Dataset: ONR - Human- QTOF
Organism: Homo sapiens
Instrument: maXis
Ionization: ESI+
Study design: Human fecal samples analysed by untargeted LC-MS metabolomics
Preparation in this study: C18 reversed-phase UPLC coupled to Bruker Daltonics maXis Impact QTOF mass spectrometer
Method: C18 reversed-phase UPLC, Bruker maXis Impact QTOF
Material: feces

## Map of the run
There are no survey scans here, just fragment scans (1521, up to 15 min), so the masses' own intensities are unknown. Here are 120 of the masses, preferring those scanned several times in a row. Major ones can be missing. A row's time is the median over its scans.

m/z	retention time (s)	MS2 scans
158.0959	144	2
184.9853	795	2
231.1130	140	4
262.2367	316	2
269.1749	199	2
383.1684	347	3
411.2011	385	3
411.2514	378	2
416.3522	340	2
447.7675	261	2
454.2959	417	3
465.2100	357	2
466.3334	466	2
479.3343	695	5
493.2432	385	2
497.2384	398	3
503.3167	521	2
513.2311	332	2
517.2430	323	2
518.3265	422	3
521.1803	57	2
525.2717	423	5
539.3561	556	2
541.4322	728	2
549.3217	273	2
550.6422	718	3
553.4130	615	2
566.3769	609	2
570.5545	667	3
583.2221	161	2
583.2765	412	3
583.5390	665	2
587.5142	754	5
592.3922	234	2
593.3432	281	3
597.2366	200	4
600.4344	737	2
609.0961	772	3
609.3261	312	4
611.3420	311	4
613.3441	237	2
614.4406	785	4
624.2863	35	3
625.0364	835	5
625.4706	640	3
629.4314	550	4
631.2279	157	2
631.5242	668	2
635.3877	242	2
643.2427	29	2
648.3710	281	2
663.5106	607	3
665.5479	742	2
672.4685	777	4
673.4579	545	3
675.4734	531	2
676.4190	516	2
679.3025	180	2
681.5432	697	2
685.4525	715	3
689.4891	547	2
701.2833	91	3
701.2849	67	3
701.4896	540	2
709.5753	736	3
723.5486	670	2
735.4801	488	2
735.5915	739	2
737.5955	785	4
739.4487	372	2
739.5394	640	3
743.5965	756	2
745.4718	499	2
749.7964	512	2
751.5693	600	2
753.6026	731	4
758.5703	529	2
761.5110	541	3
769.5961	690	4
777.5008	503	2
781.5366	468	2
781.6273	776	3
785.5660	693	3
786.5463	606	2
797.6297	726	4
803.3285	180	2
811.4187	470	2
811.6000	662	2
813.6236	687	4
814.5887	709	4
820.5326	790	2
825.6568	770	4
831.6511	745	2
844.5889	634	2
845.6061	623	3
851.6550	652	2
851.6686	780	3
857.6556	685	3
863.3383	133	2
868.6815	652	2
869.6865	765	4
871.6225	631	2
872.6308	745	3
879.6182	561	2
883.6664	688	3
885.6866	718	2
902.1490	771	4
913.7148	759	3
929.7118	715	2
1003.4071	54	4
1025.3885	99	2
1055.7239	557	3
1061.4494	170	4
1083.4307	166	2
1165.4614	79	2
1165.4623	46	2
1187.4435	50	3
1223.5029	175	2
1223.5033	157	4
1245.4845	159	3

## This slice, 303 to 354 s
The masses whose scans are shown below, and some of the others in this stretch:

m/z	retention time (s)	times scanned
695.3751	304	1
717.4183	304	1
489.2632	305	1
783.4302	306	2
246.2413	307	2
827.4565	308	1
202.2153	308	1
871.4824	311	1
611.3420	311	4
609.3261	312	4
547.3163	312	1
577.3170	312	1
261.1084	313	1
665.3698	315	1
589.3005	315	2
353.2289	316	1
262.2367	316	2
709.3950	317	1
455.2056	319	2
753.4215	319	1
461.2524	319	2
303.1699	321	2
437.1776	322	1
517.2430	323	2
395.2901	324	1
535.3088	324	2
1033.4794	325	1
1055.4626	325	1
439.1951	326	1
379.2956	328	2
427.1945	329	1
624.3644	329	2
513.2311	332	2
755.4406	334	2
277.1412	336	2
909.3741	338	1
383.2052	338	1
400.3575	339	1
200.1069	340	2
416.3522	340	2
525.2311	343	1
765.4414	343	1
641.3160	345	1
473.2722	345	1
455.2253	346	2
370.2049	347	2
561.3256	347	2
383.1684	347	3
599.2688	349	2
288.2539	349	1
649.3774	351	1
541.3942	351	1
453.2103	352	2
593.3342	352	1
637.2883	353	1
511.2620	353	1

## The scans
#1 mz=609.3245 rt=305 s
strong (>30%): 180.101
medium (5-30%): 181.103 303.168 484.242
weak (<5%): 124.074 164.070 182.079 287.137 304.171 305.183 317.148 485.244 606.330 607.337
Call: Ion C33H45N4O7+, likely [M+H]+ of C33H44N4O7; structure open. (p = 0.76). Likely class: Tetrapyrroles and derivatives. This scan alone may not settle the call.
Structure candidates for C33H44N4O7 [M+H]+, most likely first:
CCC1=C(C)C(Cc2[nH]c(Cc3[nH]c(CC4NC(=O)C(C)=C4CCO)c(C)c3CCC(=O)O)c(CCC(=O)O)c2C)NC1=O: 0.22
CC=C1C(=O)NC(Cc2[nH]c(Cc3[nH]c(=CC4NC(=O)C(C)C4CC)c(=CO)c3CCC(=O)O)c(CCC(=O)O)c2C)C1C: 0.03
CCC1C(=O)NC(Cc2[nH]c(Cc3[nH]c(C=C4NC(=O)C(C)C4CC)c(C)c3CCC(=O)O)c(CCC(=O)O)c2C)C1=CO: 0.03
none of these: 0.72
Peak formulas, by exact mass:
484.242 = C26H34N3O6+

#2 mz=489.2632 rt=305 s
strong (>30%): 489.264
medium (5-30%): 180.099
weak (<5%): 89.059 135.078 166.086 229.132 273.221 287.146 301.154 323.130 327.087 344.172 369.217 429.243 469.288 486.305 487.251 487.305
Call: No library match. No formula scored well. Losses from the precursor: C2H4O2 to 429.243. Low-mass fragments fit 89.059 C4H9O2+.

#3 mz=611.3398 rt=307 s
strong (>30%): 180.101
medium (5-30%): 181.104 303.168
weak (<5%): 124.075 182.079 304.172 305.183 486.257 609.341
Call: Ion C33H47N4O7+, likely [M+H]+ of C33H46N4O7; structure open. (p = 0.85) Likely class: Tetrapyrroles and derivatives.

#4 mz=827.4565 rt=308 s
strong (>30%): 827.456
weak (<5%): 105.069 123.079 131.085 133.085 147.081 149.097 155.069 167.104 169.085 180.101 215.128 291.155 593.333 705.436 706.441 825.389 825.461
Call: Tentative composition C44H68NaO13+. (p = 0.58).
Peak formulas, by exact mass:
147.081 = C10H11O+
149.097 = C10H13O+
167.104 = C8H16NaO2+
291.155 = C15H24NaO4+
827.456 = C44H68NaO13+ precursor

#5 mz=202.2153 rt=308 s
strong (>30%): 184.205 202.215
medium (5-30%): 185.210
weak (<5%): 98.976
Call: Tentative composition C12H28NO+. (p = 0.55).
Structure candidates for C12H27NO [M+H]+, most likely first:
1-aminododecan-2-ol, CCCCCCCCCCC(O)CN: 0.12
none of these: 0.88
Peak formulas, by exact mass:
184.205 = C12H26N+
202.215 = C12H28NO+ precursor

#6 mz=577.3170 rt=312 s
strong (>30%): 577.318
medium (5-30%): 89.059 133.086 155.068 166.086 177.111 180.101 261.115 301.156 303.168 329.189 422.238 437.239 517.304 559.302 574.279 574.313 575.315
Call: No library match. No formula scored well. Losses from the precursor: H2O to 559.302. Low-mass fragments fit 89.059 C4H9O2+.

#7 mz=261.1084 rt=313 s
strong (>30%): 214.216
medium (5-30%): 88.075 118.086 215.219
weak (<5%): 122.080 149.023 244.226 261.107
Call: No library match. No formula scored well. Low-mass fragments fit 118.086 C5H12NO2+, 88.075 C4H10NO+.

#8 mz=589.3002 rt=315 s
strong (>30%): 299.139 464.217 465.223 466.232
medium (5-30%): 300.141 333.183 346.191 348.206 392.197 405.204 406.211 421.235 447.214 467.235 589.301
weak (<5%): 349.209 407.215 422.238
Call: Ion C33H41N4O6+, likely [M+H]+ of C33H40N4O6; structure open. (p = 0.87). Likely class: Tetrapyrroles and derivatives.
Structure candidates for C33H40N4O6 [M+H]+, most likely first:
CC=C1C(=CC2=NC(=Cc3[nH]c(CC4NC(=O)C(CC)=C4C)c(C)c3CCC(=O)O)C(CCC(=O)O)=C2C)NC(=O)C1C (in silico): 0.13
none of these: 0.87
Peak formulas, by exact mass:
299.139 = C17H19N2O3+
346.191 = C22H24N3O+
348.206 = C22H26N3O+
392.197 = C23H26N3O3+
406.211 = C24H28N3O3+
447.214 = C28H31O5+
464.217 = C26H30N3O5+
466.232 = C26H32N3O5+
589.301 = C33H41N4O6+ precursor

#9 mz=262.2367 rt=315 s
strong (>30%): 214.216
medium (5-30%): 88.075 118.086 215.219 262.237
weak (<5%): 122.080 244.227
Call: Ion C14H32NO3+, likely [M+H]+ of C14H31NO3; structure open. (p = 0.82).
Structure candidates for C14H31NO3 [M+H]+, most likely first:
N,N-bis(2-hydroxyethyl)decan-1-amine oxide, CCCCCCCCCC[N+]([O-])(CCO)CCO: 0.35
none of these: 0.65
Peak formulas, by exact mass:
88.075 = C4H10NO+
118.086 = C5H12NO2+
214.216 = C13H28NO+
262.237 = C14H32NO3+ precursor

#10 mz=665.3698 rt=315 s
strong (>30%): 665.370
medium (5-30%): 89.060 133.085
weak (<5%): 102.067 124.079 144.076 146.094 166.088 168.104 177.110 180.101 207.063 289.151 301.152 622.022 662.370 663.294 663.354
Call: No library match. No formula scored well. Low-mass fragments fit 89.060 C4H9O2+.

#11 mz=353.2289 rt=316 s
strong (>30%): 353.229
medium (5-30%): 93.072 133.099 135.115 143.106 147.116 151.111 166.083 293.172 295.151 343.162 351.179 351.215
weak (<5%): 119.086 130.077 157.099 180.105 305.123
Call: Tentative composition C18H34NaO5+. This scan alone may not settle the call. (p = 0.82).
Peak formulas, by exact mass:
119.086 = C9H11+
143.106 = C8H15O2+
293.172 = C15H26NaO4+
295.151 = C14H24NaO5+
353.229 = C18H34NaO5+ precursor

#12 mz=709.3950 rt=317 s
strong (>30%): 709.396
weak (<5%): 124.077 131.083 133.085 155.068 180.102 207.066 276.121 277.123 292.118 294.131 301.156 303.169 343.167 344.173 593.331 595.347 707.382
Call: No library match. No formula scored well. Low-mass fragments fit 124.077 C7H10NO+.

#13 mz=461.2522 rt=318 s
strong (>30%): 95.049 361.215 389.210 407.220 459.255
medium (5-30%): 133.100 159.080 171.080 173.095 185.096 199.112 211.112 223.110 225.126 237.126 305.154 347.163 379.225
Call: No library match. No formula scored well. Losses from the precursor: 3 H2O to 407.220.

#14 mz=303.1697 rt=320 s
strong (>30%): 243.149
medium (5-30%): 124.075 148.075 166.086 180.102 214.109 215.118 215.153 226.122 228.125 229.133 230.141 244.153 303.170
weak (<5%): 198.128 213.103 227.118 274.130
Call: Tentatively CCC1=C(C)C(=O)NC1=Cc1[nH]c(C)c(CCC(=O)O)c1C or a related isomer (C17H22N2O3, [M+H]+). (p = 0.51). Likely class: Tetrapyrroles and derivatives.
Structure candidates for C17H22N2O3 [M+H]+, most likely first:
CCC1=C(C)C(=O)NC1=Cc1[nH]c(C)c(CCC(=O)O)c1C: 0.29
CCC1=C(CC)C(=Cc2[nH]cc(CCC(=O)O)c2C)NC1=O: 0.05
CCC1=C(C)C(=O)NC1=Cc1cc(C)c(CCCC(=O)O)[nH]1: 0.04
none of these: 0.62
Peak formulas, by exact mass:
124.075 = C7H10NO+
148.075 = C9H10NO+
166.086 = C9H12NO2+
180.102 = C10H14NO2+
198.128 = C14H16N+
213.103 = C13H13N2O+
215.118 = C13H15N2O+
215.153 = C14H19N2+
226.122 = C15H16NO+
227.118 = C14H15N2O+
229.133 = C14H17N2O+
243.149 = C15H19N2O+
303.170 = C17H23N2O3+ precursor

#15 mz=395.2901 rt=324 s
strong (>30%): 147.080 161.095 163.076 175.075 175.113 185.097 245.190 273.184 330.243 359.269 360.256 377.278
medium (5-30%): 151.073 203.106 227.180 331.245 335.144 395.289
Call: Ion C22H39N2O4+, likely [M+H]+ of C22H38N2O4; structure open. (p = 0.76).
Peak formulas, by exact mass:
147.080 = C10H11O+
161.095 = C11H13O+
163.076 = C10H11O2+
175.075 = C11H11O2+
175.113 = C12H15O+
185.097 = C13H13O+
203.106 = C13H15O2+
245.190 = C17H25O+
273.184 = C13H25N2O4+
330.243 = C21H32NO2+
359.269 = C22H35N2O2+
360.256 = C22H34NO3+
377.278 = C22H37N2O3+
395.289 = C22H39N2O4+ precursor

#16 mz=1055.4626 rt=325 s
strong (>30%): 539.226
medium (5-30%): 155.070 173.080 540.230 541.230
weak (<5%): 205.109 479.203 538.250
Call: The ion is C56H72NaO18+. This ion alone may not settle the call. Much of the strong signal is not assigned to this ion.

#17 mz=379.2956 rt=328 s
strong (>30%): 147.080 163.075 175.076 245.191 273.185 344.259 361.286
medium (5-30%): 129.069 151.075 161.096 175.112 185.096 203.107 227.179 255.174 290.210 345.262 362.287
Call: Ion C22H39N2O3+, likely [M+H]+ of C22H38N2O3; structure open. (p = 0.77).
Peak formulas, by exact mass:
129.069 = C10H9+
147.080 = C10H11O+
151.075 = C9H11O2+
161.096 = C11H13O+
163.075 = C10H11O2+
175.076 = C11H11O2+
175.112 = C12H15O+
185.096 = C13H13O+
203.107 = C13H15O2+
245.191 = C17H25O+
290.210 = C18H28NO2+
344.259 = C22H34NO2+
361.286 = C22H37N2O2+

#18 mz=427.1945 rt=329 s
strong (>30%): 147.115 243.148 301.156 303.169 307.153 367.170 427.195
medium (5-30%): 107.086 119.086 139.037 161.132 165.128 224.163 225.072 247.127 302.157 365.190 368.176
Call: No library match. Ranked ion formulas (unconfirmed): C16H31N2O11+ 0.15. Losses from the precursor: C2H4O2 to 367.170, C6H12O6 to 247.127.

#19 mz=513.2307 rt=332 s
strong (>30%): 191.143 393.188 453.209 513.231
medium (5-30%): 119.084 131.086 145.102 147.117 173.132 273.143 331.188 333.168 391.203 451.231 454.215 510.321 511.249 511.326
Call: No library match. Ranked ion formulas (unconfirmed): C32H33O6+ 0.15. Losses from the precursor: C2H4O2 to 453.209, C6H12O6 to 333.168.

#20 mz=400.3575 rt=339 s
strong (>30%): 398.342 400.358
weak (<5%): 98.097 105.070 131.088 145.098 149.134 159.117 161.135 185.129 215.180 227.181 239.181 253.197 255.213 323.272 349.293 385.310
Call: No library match. Ranked ion formulas (unconfirmed): C27H46NO+ 0.53. The first would be C27H45NO as [M+H]+.

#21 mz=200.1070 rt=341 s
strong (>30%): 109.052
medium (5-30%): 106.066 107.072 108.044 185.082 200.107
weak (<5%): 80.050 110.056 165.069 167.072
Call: Tentatively 3-(4-methylanilino)phenol, Cc1ccc(Nc2cccc(O)c2)cc1 or a related isomer (C13H13NO, [M+H]+). (p = 0.51).
Peak formulas, by exact mass:
106.066 = C7H8N+
108.044 = C6H6NO+
200.107 = C13H14NO+ precursor

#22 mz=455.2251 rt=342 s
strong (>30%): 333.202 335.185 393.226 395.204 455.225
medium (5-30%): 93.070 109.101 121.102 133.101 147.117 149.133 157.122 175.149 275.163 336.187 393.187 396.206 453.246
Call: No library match. No formula scored well. Losses from the precursor: C2H4O2 to 395.204, C6H12O6 to 275.163.

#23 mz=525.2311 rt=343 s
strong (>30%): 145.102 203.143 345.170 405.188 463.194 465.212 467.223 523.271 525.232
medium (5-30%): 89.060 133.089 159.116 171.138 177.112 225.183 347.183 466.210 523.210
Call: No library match. No formula scored well. Losses from the precursor: C2H4O2 to 465.212, C6H12O6 to 345.170. Low-mass fragments fit 145.102 C11H13+, 89.060 C4H9O2+.

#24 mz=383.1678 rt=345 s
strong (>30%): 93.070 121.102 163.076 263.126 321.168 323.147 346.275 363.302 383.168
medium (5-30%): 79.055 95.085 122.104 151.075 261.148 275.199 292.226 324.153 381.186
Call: Ion C17H28NaO8+, likely [M+Na]+ of C17H28O8; structure open. (p = 0.89). Likely class: Carboxylic acids and derivatives. This scan alone may not settle the call.
Structure candidates for C17H28O8 [M+Na]+, most likely first:
4,6,8-triacetyloxynonan-2-yl acetate, CC(=O)OC(C)CC(CC(CC(C)OC(C)=O)OC(C)=O)OC(C)=O: 0.20
[5-acetyloxy-3,3-bis(2-acetyloxyethyl)pentyl] acetate, CC(=O)OCCC(CCOC(C)=O)(CCOC(C)=O)CCOC(C)=O: 0.19
[(2R,3R,4R,5S)-3,4,5-triacetyloxynonan-2-yl] acetate, CCCCC(OC(C)=O)C(OC(C)=O)C(OC(C)=O)C(C)OC(C)=O: 0.07
none of these: 0.54
Peak formulas, by exact mass:
79.055 = C6H7+
93.070 = C7H9+
95.085 = C7H11+
121.102 = C9H13+
151.075 = C9H11O2+
163.076 = C10H11O2+
321.168 = C16H26NaO5+
323.147 = C15H24NaO6+
383.168 = C17H28NaO8+ precursor

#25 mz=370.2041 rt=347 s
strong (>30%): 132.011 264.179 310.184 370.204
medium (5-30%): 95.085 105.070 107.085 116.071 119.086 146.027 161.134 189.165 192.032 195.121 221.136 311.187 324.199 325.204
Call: Ion C19H32NO4S+, likely [M+H]+ of C19H31NO4S; structure open. (p = 0.85).
Peak formulas, by exact mass:
95.085 = C7H11+
105.070 = C8H9+
107.085 = C8H11+
116.071 = C5H10NO2+
119.086 = C9H11+
132.011 = C4H6NO2S+
146.027 = C5H8NO2S+
189.165 = C14H21+
192.032 = C6H10NO4S+
195.121 = C12H19S+
264.179 = C16H26NS+
310.184 = C17H28NO2S+
324.199 = C18H30NO2S+
370.204 = C19H32NO4S+ precursor

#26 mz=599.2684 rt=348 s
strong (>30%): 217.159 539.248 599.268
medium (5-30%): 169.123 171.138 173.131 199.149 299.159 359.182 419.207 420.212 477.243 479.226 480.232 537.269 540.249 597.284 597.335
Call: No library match. No formula scored well. Losses from the precursor: C2H4O2 to 539.248, C6H12O6 to 419.207.

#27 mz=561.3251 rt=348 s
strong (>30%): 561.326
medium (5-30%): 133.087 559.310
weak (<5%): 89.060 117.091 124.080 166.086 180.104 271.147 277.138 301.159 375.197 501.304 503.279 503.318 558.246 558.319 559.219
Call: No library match. No formula scored well. Losses from the precursor: C2H4O2 to 501.304. Low-mass fragments fit 89.060 C4H9O2+.

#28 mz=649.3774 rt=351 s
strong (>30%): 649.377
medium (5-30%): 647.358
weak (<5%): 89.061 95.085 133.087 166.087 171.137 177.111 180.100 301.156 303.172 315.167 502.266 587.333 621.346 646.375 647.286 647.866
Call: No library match. No formula scored well. Losses from the precursor: C2H4 to 621.346. Low-mass fragments fit 89.061 C4H9O2+.

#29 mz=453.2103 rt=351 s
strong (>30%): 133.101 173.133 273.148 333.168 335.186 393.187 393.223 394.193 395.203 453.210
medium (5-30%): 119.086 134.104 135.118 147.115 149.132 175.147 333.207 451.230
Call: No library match. No formula scored well. Losses from the precursor: C2H4O2 to 393.187, C6H12O6 to 273.148. Low-mass fragments fit 135.118 C10H15+.

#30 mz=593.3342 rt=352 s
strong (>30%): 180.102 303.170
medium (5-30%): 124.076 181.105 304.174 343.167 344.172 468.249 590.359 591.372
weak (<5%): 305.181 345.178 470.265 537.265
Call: [M+H]+ of C33H44N4O6; best candidate, uncertain: Urobilinogen, CCC1=C(C)C(Cc2[nH]c(Cc3[nH]c(CC4NC(=O)C(C)=C4CC)c(C)c3CCC(=O)O)c(CCC(=O)O)c2C)NC1=O. (p = 0.64).
Structure candidates for C33H44N4O6 [M+H]+, most likely first:
Urobilinogen, CCC1=C(C)C(Cc2[nH]c(Cc3[nH]c(CC4NC(=O)C(C)=C4CC)c(C)c3CCC(=O)O)c(CCC(=O)O)c2C)NC1=O: 0.64
CCC1=C(C)C(Cc2[nH]c(Cc3[nH]c(CC4NC(=O)C(CC)=C4C)c(C)c3CCC(=O)O)c(CCC(=O)O)c2C)NC1=O: 0.06
none of these: 0.30
Peak formulas, by exact mass:
124.076 = C7H10NO+
180.102 = C10H14NO2+
303.170 = C17H23N2O3+

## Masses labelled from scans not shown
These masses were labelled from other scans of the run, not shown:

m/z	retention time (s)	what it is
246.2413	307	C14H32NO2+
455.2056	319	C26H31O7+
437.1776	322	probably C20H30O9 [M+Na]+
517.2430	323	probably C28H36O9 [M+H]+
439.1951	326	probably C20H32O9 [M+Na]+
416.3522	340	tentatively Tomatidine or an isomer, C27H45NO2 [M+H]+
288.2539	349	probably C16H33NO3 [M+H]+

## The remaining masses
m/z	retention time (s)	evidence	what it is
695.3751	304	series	probably a PEG-type polymer or detergent, in a series 44.026 Da apart in neutral mass
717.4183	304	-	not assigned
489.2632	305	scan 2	not assigned
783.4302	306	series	probably a PEG-type polymer or detergent, in a series 44.026 Da apart in neutral mass
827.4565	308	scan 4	tentatively C44H68NaO13+, in a PEG-type series, so probably a contaminant
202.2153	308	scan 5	tentatively C12H28NO+
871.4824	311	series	probably a PEG-type polymer or detergent, in a series 44.026 Da apart in neutral mass
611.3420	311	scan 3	probably C33H46N4O7 [M+H]+
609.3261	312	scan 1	probably C33H44N4O7 [M+H]+
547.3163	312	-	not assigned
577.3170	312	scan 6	not assigned
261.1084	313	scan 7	not assigned
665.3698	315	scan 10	not assigned
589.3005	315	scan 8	probably C33H40N4O6 [M+H]+
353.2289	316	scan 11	tentatively C18H34NaO5+
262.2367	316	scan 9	probably C14H31NO3 [M+H]+
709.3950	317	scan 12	not assigned
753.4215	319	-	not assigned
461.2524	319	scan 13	not assigned
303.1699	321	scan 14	tentatively CCC1=C(C)C(=O)NC1=Cc1[nH]c(C)c(CCC(=O)O)c1C or an isomer, C17H22N2O3 [M+H]+
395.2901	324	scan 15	probably C22H38N2O4 [M+H]+
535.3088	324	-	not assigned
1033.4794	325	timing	probably [2M+H]+ of the molecule that gives 517.2430 (C28H36O9)
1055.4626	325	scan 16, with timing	probably [2M+Na]+ of the molecule that gives 517.2430 (C28H36O9)
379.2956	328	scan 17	probably C22H38N2O3 [M+H]+
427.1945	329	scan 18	not assigned
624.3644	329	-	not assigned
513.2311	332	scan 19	not assigned
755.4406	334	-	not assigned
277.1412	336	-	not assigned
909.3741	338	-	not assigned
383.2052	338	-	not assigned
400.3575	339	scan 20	not assigned
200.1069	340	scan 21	tentatively 3-(4-methylanilino)phenol or an isomer, C13H13NO [M+H]+
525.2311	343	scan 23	not assigned
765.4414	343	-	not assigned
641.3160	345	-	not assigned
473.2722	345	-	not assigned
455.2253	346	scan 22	not assigned
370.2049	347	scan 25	probably C19H31NO4S [M+H]+
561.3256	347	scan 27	not assigned
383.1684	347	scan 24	probably C17H28O8 [M+Na]+
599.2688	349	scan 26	not assigned
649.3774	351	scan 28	not assigned
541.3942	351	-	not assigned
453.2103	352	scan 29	not assigned
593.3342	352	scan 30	tentatively Urobilinogen, C33H44N4O6 [M+H]+
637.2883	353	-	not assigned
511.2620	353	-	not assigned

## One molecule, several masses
- At 323 s, 3 masses probably come from one molecule, C28H36O9: 517.2430 [M+H]+, 1033.4794 [2M+H]+ and 1055.4626 [2M+Na]+.